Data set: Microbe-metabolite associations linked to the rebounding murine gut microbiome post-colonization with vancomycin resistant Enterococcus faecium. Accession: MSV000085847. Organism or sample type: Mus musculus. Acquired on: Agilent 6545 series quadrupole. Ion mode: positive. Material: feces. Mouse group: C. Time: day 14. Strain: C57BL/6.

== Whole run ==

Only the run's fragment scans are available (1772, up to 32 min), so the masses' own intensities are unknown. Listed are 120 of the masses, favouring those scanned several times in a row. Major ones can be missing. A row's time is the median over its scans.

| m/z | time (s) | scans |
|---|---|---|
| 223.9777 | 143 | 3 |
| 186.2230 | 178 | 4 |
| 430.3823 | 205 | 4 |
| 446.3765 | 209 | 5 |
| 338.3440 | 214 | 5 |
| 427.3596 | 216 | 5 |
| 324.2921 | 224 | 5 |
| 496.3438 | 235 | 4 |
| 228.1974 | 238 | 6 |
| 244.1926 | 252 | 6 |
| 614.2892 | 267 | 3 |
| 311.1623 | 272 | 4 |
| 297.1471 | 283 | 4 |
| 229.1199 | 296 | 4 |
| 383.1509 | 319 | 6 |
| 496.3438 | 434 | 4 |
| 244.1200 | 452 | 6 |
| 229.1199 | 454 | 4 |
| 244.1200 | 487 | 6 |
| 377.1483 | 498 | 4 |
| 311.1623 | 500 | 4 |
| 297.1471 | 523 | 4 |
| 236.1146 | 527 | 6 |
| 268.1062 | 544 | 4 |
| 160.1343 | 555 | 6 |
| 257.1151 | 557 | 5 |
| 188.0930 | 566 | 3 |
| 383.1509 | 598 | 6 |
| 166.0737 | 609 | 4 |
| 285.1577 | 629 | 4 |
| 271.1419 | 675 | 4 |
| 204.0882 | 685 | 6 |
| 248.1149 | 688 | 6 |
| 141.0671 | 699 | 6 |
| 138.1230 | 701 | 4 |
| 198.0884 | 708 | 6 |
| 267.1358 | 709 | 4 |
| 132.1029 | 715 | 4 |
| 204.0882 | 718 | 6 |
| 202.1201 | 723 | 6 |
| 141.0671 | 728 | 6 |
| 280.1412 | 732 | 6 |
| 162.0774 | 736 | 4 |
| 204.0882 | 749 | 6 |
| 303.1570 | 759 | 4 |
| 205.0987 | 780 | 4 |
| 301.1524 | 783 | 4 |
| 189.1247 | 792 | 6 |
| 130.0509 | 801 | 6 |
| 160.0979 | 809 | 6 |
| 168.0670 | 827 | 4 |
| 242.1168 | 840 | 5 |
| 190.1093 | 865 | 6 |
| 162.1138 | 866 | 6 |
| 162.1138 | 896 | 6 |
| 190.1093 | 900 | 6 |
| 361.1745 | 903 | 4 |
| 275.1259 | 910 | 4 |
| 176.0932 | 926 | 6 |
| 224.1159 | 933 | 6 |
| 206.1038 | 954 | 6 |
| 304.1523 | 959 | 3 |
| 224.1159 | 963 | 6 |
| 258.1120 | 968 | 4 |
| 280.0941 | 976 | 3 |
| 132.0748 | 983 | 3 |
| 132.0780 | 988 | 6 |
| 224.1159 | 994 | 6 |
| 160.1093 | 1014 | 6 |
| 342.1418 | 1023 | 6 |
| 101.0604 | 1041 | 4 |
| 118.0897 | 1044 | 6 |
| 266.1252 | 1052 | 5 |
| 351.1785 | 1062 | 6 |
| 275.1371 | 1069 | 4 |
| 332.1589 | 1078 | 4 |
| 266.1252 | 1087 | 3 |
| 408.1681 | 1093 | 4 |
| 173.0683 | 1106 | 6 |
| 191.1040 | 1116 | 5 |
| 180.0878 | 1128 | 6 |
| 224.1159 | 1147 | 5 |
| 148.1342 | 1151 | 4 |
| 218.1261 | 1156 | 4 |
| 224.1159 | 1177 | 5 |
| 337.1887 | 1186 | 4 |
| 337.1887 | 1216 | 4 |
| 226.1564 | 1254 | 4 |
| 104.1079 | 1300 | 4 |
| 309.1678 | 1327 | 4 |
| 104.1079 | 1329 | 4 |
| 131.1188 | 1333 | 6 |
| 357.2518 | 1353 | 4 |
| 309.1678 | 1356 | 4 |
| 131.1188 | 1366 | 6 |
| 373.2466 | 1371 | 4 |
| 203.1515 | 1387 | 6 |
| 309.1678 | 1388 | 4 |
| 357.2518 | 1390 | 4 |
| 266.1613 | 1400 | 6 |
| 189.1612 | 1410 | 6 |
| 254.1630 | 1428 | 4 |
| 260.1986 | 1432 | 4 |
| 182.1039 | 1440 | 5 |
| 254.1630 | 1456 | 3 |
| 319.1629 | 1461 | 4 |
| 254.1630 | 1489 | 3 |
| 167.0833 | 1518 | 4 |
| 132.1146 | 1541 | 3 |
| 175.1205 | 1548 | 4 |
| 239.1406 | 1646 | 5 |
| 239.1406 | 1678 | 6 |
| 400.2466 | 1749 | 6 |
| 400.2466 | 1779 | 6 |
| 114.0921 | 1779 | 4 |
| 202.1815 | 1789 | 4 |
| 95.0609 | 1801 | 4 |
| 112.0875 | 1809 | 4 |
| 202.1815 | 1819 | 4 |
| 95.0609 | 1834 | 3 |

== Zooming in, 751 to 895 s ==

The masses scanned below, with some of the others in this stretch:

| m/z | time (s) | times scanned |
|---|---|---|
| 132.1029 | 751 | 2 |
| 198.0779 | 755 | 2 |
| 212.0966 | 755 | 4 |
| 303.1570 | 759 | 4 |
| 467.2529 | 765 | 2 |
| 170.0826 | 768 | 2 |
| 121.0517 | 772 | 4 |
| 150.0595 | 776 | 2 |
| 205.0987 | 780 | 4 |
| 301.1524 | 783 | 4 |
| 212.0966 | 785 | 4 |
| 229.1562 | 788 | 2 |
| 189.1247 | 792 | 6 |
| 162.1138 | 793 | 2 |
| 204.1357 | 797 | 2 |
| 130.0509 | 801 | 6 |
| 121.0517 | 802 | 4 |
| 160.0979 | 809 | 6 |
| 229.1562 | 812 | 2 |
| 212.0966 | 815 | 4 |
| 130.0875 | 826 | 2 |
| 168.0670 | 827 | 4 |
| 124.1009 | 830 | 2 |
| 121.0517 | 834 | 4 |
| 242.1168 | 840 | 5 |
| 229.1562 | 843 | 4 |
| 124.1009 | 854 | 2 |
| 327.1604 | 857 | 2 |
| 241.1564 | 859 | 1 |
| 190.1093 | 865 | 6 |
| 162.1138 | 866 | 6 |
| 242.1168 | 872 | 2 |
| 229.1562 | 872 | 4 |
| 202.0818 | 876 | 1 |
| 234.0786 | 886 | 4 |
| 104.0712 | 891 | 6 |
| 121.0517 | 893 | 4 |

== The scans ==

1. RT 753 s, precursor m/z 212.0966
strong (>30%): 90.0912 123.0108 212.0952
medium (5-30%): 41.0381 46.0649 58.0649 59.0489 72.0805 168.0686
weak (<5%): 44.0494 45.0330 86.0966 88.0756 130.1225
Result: Ion formula C7H18NO4S+; adduct and structure open. Class: Organic sulfonic acids and derivatives.
Peak formulas, by exact mass:
- 41.0381 C3H5+
- 45.0330 C2H5O+
- 46.0649 C2H8N+
- 58.0649 C3H8N+
- 59.0489 C3H7O+
- 72.0805 C4H10N+
- 88.0756 C4H10NO+
- 90.0912 C4H12NO+
- 123.0108 C3H7O3S+
- 168.0686 C5H14NO3S+
- 212.0952 precursor

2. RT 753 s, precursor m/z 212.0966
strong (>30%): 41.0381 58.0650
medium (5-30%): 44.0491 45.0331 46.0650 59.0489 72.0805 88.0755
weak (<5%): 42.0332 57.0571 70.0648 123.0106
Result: Ion formula C7H18NO4S+; adduct and structure open. Class: Organic sulfonic acids and derivatives.
Peak formulas, by exact mass:
- 41.0381 C3H5+
- 44.0491 C2H6N+
- 45.0331 C2H5O+
- 46.0650 C2H8N+
- 58.0650 C3H8N+
- 59.0489 C3H7O+
- 72.0805 C4H10N+
- 88.0755 C4H10NO+
- 123.0106 C3H7O3S+

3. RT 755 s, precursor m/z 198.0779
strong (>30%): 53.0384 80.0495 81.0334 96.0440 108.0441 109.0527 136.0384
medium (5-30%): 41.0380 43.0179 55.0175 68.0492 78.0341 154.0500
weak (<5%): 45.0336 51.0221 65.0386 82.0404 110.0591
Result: Ion formula C9H12NO4+; adduct and structure open.
Candidates for C9H11NO4 [M+H]+, with the chance of each:
- 13% alapyridaine, CC(C(=O)[O-])[n+]1cc(O)ccc1CO
- 4% CC(O)C(C(=O)O)n1ccc(=O)cc1 (in silico)
- 83% other
Peak formulas, by exact mass:
- 41.0380 C3H5+
- 43.0179 C2H3O+
- 45.0336 C2H5O+
- 53.0384 C4H5+
- 55.0175 C3H3O+
- 65.0386 C5H5+
- 68.0492 C4H6N+
- 78.0341 C5H4N+
- 80.0495 C5H6N+
- 81.0334 C5H5O+
- 96.0440 C5H6NO+
- 108.0441 C6H6NO+
- 109.0527 C6H7NO+•
- 136.0384 C7H6NO2+
- 154.0500 C7H8NO3+

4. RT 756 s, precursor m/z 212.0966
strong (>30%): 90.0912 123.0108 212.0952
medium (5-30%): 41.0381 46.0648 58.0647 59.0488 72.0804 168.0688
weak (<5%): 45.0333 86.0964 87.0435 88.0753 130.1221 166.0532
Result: Ion formula C7H18NO4S+; adduct and structure open. Class: Organic sulfonic acids and derivatives.
Peak formulas, by exact mass:
- 41.0381 C3H5+
- 45.0333 C2H5O+
- 46.0648 C2H8N+
- 58.0647 C3H8N+
- 59.0488 C3H7O+
- 72.0804 C4H10N+
- 88.0753 C4H10NO+
- 90.0912 C4H12NO+
- 123.0108 C3H7O3S+
- 166.0532 C5H12NO3S+
- 168.0688 C5H14NO3S+
- 212.0952 precursor

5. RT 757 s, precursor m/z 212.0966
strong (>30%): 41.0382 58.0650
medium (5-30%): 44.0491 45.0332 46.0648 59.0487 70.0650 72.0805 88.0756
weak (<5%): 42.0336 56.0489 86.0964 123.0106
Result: Ion formula C7H18NO4S+; adduct and structure open. Class: Organic sulfonic acids and derivatives.
Peak formulas, by exact mass:
- 41.0382 C3H5+
- 42.0336 C2H4N+
- 44.0491 C2H6N+
- 45.0332 C2H5O+
- 46.0648 C2H8N+
- 58.0650 C3H8N+
- 59.0487 C3H7O+
- 70.0650 C4H8N+
- 72.0805 C4H10N+
- 88.0756 C4H10NO+
- 123.0106 C3H7O3S+

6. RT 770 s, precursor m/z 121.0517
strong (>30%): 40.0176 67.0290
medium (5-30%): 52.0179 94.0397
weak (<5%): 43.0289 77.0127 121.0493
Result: Putatively Purine (C5H4N4, [M+H]+): c1ncc2nc[nH]c2n1. Compound class: Organoheterocyclic compounds > Imidazopyrimidines.
Peak formulas, by exact mass:
- 40.0176 C2H2N+
- 52.0179 C3H2N+
- 67.0290 C3H3N2+
- 94.0397 C4H4N3+

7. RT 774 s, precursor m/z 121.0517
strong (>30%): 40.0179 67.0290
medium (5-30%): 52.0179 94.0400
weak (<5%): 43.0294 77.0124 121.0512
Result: C5H4N4, seen as [M+H]+. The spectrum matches Purine, c1ncc2nc[nH]c2n1 (MSI level 2). Class: Organoheterocyclic compounds > Imidazopyrimidines.
Peak formulas, by exact mass:
- 40.0179 C2H2N+
- 52.0179 C3H2N+
- 67.0290 C3H3N2+
- 94.0400 C4H4N3+
- 121.0512 precursor

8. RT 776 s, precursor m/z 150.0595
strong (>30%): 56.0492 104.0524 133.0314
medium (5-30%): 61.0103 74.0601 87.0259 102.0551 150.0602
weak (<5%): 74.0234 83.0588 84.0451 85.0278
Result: C5H11NO2S, seen as [M+H]+. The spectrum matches Methionine, CSCCC(N)C(=O)O (MSI level 2). Belongs to Organic acids and derivatives > Carboxylic acids and derivatives.
Peak formulas, by exact mass:
- 56.0492 C3H6N+
- 61.0103 C2H5S+
- 74.0234 C2H4NO2+
- 74.0601 C3H8NO+
- 84.0451 C4H6NO+
- 85.0278 C4H5O2+
- 87.0259 C4H7S+
- 102.0551 C4H8NO2+
- 104.0524 C4H10NS+
- 133.0314 C5H9O2S+

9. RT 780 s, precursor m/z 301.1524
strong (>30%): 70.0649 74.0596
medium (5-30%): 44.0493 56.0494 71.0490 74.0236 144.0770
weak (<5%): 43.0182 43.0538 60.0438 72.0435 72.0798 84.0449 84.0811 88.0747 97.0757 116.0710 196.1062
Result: Likely formula C12H20N4O5 ([M+H]+, ion C12H21N4O5+). Class: Carboxylic acids and derivatives. A better scan would help confirm this.
Candidates for C12H20N4O5 [M+H]+, with the chance of each:
- 13% CC(=O)NC(CCCN=C1NC(=O)C(C)(CO)N1)C(=O)O (in silico)
- 87% other
Peak formulas, by exact mass:
- 43.0538 C3H7+
- 44.0493 C2H6N+
- 56.0494 C3H6N+
- 60.0438 C2H6NO+
- 70.0649 C4H8N+
- 71.0490 C4H7O+
- 74.0236 C2H4NO2+
- 74.0596 C3H8NO+
- 97.0757 C5H9N2+
- 116.0710 C5H10NO2+
- 144.0770 C5H10N3O2+

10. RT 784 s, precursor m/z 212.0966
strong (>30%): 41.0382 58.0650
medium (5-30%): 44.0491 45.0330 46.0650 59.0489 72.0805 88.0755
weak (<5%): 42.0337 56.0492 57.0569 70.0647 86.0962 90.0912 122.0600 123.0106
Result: Likely C[N+](C)(CCO)CCCS(=O)(=O)[O-] (C7H18NO4S, [M]+). Class: Organic sulfonic acids and derivatives.
Candidates for C7H17NO4S [M]+, with the chance of each:
- 81% C[N+](C)(CCO)CCCS(=O)(=O)[O-]
- 19% other
Peak formulas, by exact mass:
- 41.0382 C3H5+
- 44.0491 C2H6N+
- 45.0330 C2H5O+
- 46.0650 C2H8N+
- 58.0650 C3H8N+ dimethyliminium
- 59.0489 C3H7O+
- 70.0647 C4H8N+
- 72.0805 C4H10N+
- 88.0755 C4H10NO+

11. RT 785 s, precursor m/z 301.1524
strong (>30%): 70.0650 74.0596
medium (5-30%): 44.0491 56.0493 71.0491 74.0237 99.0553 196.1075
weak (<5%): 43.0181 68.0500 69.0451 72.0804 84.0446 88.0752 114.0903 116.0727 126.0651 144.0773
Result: Likely formula C12H20N4O5 ([M+H]+, ion C12H21N4O5+). Class: Carboxylic acids and derivatives. A better scan would help confirm this.
Candidates for C12H20N4O5 [M+H]+, with the chance of each:
- 13% CC(=O)NC(CCCN=C1NC(=O)C(C)(CO)N1)C(=O)O (in silico)
- 87% other
Peak formulas, by exact mass:
- 44.0491 C2H6N+
- 56.0493 C3H6N+
- 68.0500 C4H6N+
- 70.0650 C4H8N+
- 71.0491 C4H7O+
- 72.0804 C4H10N+
- 74.0237 C2H4NO2+
- 74.0596 C3H8NO+
- 99.0553 C4H7N2O+
- 144.0773 C5H10N3O2+
- 196.1075 C9H14N3O2+

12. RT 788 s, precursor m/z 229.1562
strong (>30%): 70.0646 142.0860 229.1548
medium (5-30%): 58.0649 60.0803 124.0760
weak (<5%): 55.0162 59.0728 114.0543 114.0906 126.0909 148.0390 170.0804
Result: [M]+ of C11H21N2O3; a weak lead is Tmap, CC(C(=O)N1CCCC1C(=O)[O-])[N+](C)(C)C or something close to it. Class: Carboxylic acids and derivatives.
Candidates for C11H20N2O3 [M]+, with the chance of each:
- 44% Tmap, CC(C(=O)N1CCCC1C(=O)[O-])[N+](C)(C)C
- 56% other
Peak formulas, by exact mass:
- 58.0649 C3H8N+
- 60.0803 C3H10N+
- 70.0646 C4H8N+
- 114.0543 C5H8NO2+
- 124.0760 C7H10NO+
- 142.0860 C7H12NO2+
- 170.0804 C8H12NO3+
- 229.1548 precursor

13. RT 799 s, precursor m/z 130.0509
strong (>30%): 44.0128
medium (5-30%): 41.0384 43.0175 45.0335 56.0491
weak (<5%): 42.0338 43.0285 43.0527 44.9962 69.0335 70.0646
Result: Best ion formula, uncertain: C5H8NO3+.
Peak formulas, by exact mass:
- 41.0384 C3H5+
- 42.0338 C2H4N+
- 43.0175 C2H3O+
- 44.0128 CH2NO+
- 45.0335 C2H5O+
- 56.0491 C3H6N+

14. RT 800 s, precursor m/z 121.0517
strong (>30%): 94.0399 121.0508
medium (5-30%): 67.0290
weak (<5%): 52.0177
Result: Likely Purine, c1ncc2nc[nH]c2n1 (C5H4N4, [M+H]+).
Candidates for C5H4N4 [M+H]+, with the chance of each:
- 86% Purine, c1ncc2nc[nH]c2n1
- 14% other
Peak formulas, by exact mass:
- 52.0177 C3H2N+
- 67.0290 C3H3N2+
- 94.0399 C4H4N3+
- 121.0508 precursor

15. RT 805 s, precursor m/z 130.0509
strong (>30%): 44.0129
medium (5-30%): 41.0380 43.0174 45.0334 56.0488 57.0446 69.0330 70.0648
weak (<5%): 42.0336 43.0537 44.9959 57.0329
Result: Best ion formula, uncertain: C5H8NO3+.
Peak formulas, by exact mass:
- 41.0380 C3H5+
- 43.0174 C2H3O+
- 43.0537 C3H7+
- 44.0129 CH2NO+
- 45.0334 C2H5O+
- 56.0488 C3H6N+
- 57.0329 C3H5O+
- 69.0330 C4H5O+

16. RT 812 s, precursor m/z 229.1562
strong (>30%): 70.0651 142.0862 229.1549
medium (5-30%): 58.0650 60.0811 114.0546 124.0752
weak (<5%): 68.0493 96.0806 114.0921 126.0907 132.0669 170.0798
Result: [M]+ of C11H21N2O3; a weak lead is Tmap, CC(C(=O)N1CCCC1C(=O)[O-])[N+](C)(C)C or something close to it. Class: Carboxylic acids and derivatives.
Candidates for C11H20N2O3 [M]+, with the chance of each:
- 44% Tmap, CC(C(=O)N1CCCC1C(=O)[O-])[N+](C)(C)C
- 56% other
Peak formulas, by exact mass:
- 58.0650 C3H8N+
- 60.0811 C3H10N+
- 70.0651 C4H8N+
- 114.0546 C5H8NO2+
- 124.0752 C7H10NO+
- 142.0862 C7H12NO2+
- 229.1549 precursor

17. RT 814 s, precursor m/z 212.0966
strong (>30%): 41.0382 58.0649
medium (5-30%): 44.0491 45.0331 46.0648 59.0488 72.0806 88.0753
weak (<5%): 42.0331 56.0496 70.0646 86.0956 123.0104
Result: Likely C[N+](C)(CCO)CCCS(=O)(=O)[O-] (C7H18NO4S, [M]+). Class: Organic sulfonic acids and derivatives.
Candidates for C7H17NO4S [M]+, with the chance of each:
- 81% C[N+](C)(CCO)CCCS(=O)(=O)[O-]
- 19% other
Peak formulas, by exact mass:
- 41.0382 C3H5+
- 44.0491 C2H6N+
- 45.0331 C2H5O+
- 46.0648 C2H8N+
- 58.0649 C3H8N+ dimethyliminium
- 59.0488 C3H7O+
- 70.0646 C4H8N+
- 72.0806 C4H10N+
- 88.0753 C4H10NO+

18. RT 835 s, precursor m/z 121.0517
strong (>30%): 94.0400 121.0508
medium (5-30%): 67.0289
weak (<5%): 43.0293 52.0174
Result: Likely Purine, c1ncc2nc[nH]c2n1 (C5H4N4, [M+H]+).
Candidates for C5H4N4 [M+H]+, with the chance of each:
- 86% Purine, c1ncc2nc[nH]c2n1
- 14% other
Peak formulas, by exact mass:
- 52.0174 C3H2N+
- 67.0289 C3H3N2+
- 94.0400 C4H4N3+
- 121.0508 precursor

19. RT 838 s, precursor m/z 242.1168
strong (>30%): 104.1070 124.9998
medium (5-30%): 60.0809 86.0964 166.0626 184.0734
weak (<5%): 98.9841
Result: Likely formula C8H20NO5P ([M+H]+, ion C8H21NO5P+).
Candidates, with the chance of each:
- 17% C[N+](C)(C)CCOP(=O)(O)OCCCO as [M+H]+
- 10% CC(O)COP(=O)([O-])OCC[N+](C)(C)C as [M+H]+ (in silico)
- 5% CC(CO)OP(=O)([O-])OCC[N+](C)(C)C as [M+H]+ (in silico)
- 68% other
Peak formulas, by exact mass:
- 60.0809 C3H10N+
- 86.0964 C5H12N+
- 104.1070 C5H14NO+
- 124.9998 C2H6O4P+
- 166.0626 C5H13NO3P+
- 184.0734 C5H15NO4P+

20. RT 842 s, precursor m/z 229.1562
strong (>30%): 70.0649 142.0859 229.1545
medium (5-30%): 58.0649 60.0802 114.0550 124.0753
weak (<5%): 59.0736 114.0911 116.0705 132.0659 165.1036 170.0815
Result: [M]+ of C11H21N2O3; a weak lead is Tmap, CC(C(=O)N1CCCC1C(=O)[O-])[N+](C)(C)C or something close to it. Class: Carboxylic acids and derivatives.
Candidates for C11H20N2O3 [M]+, with the chance of each:
- 45% Tmap, CC(C(=O)N1CCCC1C(=O)[O-])[N+](C)(C)C
- 55% other
Peak formulas, by exact mass:
- 58.0649 C3H8N+
- 60.0802 C3H10N+
- 70.0649 C4H8N+
- 114.0550 C5H8NO2+
- 124.0753 C7H10NO+
- 132.0659 C5H10NO3+
- 142.0859 C7H12NO2+
- 170.0815 C8H12NO3+
- 229.1545 precursor

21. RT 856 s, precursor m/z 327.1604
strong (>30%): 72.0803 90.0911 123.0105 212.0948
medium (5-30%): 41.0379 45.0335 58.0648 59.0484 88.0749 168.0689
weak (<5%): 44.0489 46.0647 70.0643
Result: Tentative formulas, best first: C12H27N2O6S+, score 0.68. The first would be C12H26N2O6S as [M+H]+. If C12H27N2O6S+: fragments: 212.0948 C7H18NO4S+, 168.0689 C5H14NO3S+, 123.0105 C3H7O3S+, 90.0911 C4H12NO+, 88.0749 C4H10NO+, 72.0803 C4H10N+, 70.0643 C4H8N+, 59.0484 C3H7O+, 58.0648 C3H8N+, 46.0647 C2H8N+, 45.0335 C2H5O+, 41.0379 C3H5+.

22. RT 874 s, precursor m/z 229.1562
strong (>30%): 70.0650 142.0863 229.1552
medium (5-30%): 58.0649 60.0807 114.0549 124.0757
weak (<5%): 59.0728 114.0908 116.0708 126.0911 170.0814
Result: [M]+ of C11H21N2O3; a weak lead is Tmap, CC(C(=O)N1CCCC1C(=O)[O-])[N+](C)(C)C or something close to it. Class: Carboxylic acids and derivatives.
Candidates for C11H20N2O3 [M]+, with the chance of each:
- 45% Tmap, CC(C(=O)N1CCCC1C(=O)[O-])[N+](C)(C)C
- 55% other
Peak formulas, by exact mass:
- 58.0649 C3H8N+
- 60.0807 C3H10N+
- 70.0650 C4H8N+
- 114.0549 C5H8NO2+
- 124.0757 C7H10NO+
- 142.0863 C7H12NO2+
- 170.0814 C8H12NO3+
- 229.1552 precursor

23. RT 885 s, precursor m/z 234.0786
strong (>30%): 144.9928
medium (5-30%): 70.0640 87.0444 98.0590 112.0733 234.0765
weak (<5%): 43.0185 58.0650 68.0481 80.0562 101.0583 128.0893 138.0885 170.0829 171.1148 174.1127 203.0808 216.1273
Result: Likely formula C7H17NO4S ([M+Na]+, ion C7H17NNaO4S+). Class: Organic sulfonic acids and derivatives. A better scan would help confirm this.
Candidates for C7H17NO4S [M+Na]+, with the chance of each:
- 45% C[N+](C)(CCO)CCCS(=O)(=O)[O-]
- 55% other
Peak formulas, by exact mass:
- 87.0444 C4H7O2+
- 98.0590 C5H8NO+
- 112.0733 C4H11NNaO+
- 144.9928 C3H6NaO3S+
- 234.0765 precursor

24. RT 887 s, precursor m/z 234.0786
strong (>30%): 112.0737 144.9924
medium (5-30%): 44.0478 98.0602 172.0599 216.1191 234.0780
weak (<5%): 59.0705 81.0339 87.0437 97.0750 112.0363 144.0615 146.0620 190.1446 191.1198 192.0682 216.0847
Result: Likely formula C7H17NO4S ([M+Na]+, ion C7H17NNaO4S+). Class: Organic sulfonic acids and derivatives. A better scan would help confirm this.
Candidates for C7H17NO4S [M+Na]+, with the chance of each:
- 48% C[N+](C)(CCO)CCCS(=O)(=O)[O-]
- 52% other
Peak formulas, by exact mass:
- 98.0602 C5H8NO+
- 112.0737 C4H11NNaO+
- 144.9924 C3H6NaO3S+
- 234.0780 precursor

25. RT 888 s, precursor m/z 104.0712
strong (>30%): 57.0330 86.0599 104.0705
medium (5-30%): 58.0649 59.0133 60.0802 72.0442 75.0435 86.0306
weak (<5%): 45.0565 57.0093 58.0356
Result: [M+H]+ of C4H9NO2; a weak lead is 3-aminoisobutanoic acid, CC(CN)C(=O)O or something close to it.
Candidates for C4H9NO2 [M+H]+, with the chance of each:
- 39% 3-aminoisobutanoic acid, CC(CN)C(=O)O
- 61% other
Peak formulas, by exact mass:
- 57.0330 C3H5O+
- 58.0649 C3H8N+
- 59.0133 C2H3O2+
- 60.0802 C3H10N+
- 72.0442 C3H6NO+
- 75.0435 C3H7O2+
- 86.0599 C4H8NO+
- 104.0705 precursor

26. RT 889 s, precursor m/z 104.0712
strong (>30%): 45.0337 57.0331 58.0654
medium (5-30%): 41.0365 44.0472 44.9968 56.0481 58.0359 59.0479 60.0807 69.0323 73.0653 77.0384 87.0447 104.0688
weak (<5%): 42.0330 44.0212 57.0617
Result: Likely 3-aminoisobutanoic acid, CC(CN)C(=O)O or a close isomer (C4H9NO2, [M+H]+). Class: Carboxylic acids and derivatives.
Candidates for C4H9NO2 [M+H]+, with the chance of each:
- 45% 3-aminoisobutanoic acid, CC(CN)C(=O)O
- 55% other
Peak formulas, by exact mass:
- 42.0330 C2H4N+
- 44.9968 CHO2+
- 45.0337 C2H5O+
- 57.0331 C3H5O+
- 58.0654 C3H8N+
- 60.0807 C3H10N+
- 87.0447 C4H7O2+

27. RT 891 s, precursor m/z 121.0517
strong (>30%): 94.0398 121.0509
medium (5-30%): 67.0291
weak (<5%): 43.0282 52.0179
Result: Likely Purine, c1ncc2nc[nH]c2n1 (C5H4N4, [M+H]+).
Candidates for C5H4N4 [M+H]+, with the chance of each:
- 86% Purine, c1ncc2nc[nH]c2n1
- 14% other
Peak formulas, by exact mass:
- 52.0179 C3H2N+
- 67.0291 C3H3N2+
- 94.0398 C4H4N3+
- 121.0509 precursor

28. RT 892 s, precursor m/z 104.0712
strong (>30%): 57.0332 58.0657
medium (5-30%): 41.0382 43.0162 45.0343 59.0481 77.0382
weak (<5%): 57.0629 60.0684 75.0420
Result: Likely 3-aminoisobutanoic acid, CC(CN)C(=O)O or a close isomer (C4H9NO2, [M+H]+). Class: Carboxylic acids and derivatives.
Candidates for C4H9NO2 [M+H]+, with the chance of each:
- 45% 3-aminoisobutanoic acid, CC(CN)C(=O)O
- 55% other
Peak formulas, by exact mass:
- 41.0382 C3H5+
- 45.0343 C2H5O+
- 57.0332 C3H5O+
- 58.0657 C3H8N+

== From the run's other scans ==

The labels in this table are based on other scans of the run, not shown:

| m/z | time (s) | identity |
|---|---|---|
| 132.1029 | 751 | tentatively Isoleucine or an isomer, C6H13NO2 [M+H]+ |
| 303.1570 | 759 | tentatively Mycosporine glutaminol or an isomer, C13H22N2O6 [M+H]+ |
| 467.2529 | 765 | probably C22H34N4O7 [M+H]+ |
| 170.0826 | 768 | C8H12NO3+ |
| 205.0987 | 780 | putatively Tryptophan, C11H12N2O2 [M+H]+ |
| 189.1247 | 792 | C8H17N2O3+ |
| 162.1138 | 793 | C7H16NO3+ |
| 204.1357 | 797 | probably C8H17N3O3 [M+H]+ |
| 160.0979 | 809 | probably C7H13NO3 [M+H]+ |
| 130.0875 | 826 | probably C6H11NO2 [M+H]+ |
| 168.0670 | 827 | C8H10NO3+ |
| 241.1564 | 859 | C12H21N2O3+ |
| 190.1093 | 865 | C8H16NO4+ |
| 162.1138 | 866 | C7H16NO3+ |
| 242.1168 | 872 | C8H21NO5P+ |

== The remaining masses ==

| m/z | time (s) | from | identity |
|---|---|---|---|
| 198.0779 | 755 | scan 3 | C9H12NO4+ |
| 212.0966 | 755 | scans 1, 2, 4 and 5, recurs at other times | C7H18NO4S+ (perhaps background, or a peak's tail) |
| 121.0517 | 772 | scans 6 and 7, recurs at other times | putatively Purine, C5H4N4 [M+H]+ (perhaps background, or a peak's tail) |
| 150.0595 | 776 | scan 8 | putatively Methionine, C5H11NO2S [M+H]+ |
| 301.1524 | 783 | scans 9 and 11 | probably C12H20N4O5 [M+H]+ |
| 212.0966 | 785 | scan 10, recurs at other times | likely C[N+](C)(CCO)CCCS(=O)(=O)[O-], C7H18NO4S [M]+, usually a lab contaminant (perhaps background, or a peak's tail) |
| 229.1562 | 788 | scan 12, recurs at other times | tentatively Tmap or an isomer, C11H21N2O3 [M]+ (perhaps background, or a peak's tail) |
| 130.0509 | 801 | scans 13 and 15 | tentatively C5H8NO3+ |
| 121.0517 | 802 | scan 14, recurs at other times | likely Purine, C5H4N4 [M+H]+ (perhaps background, or a peak's tail) |
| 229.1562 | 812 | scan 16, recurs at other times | tentatively Tmap or an isomer, C11H21N2O3 [M]+ (perhaps background, or a peak's tail) |
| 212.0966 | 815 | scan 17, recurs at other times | likely C[N+](C)(CCO)CCCS(=O)(=O)[O-], C7H18NO4S [M]+, usually a lab contaminant (perhaps background, or a peak's tail) |
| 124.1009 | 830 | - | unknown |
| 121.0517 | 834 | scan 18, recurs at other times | likely Purine, C5H4N4 [M+H]+ (perhaps background, or a peak's tail) |
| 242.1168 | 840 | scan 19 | probably C8H20NO5P [M+H]+ |
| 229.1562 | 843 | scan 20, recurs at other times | tentatively Tmap or an isomer, C11H21N2O3 [M]+ (perhaps background, or a peak's tail) |
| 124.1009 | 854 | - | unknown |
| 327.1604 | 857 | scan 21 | unknown |
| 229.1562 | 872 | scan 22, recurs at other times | tentatively Tmap or an isomer, C11H21N2O3 [M]+ (perhaps background, or a peak's tail) |
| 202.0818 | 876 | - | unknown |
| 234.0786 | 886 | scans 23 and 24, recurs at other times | probably C7H17NO4S [M+Na]+ (perhaps background, or a peak's tail) |
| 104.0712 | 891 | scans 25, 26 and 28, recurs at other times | likely 3-aminoisobutanoic acid or an isomer, C4H9NO2 [M+H]+ (perhaps background, or a peak's tail) |
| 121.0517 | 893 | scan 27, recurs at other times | likely Purine, C5H4N4 [M+H]+ (perhaps background, or a peak's tail) |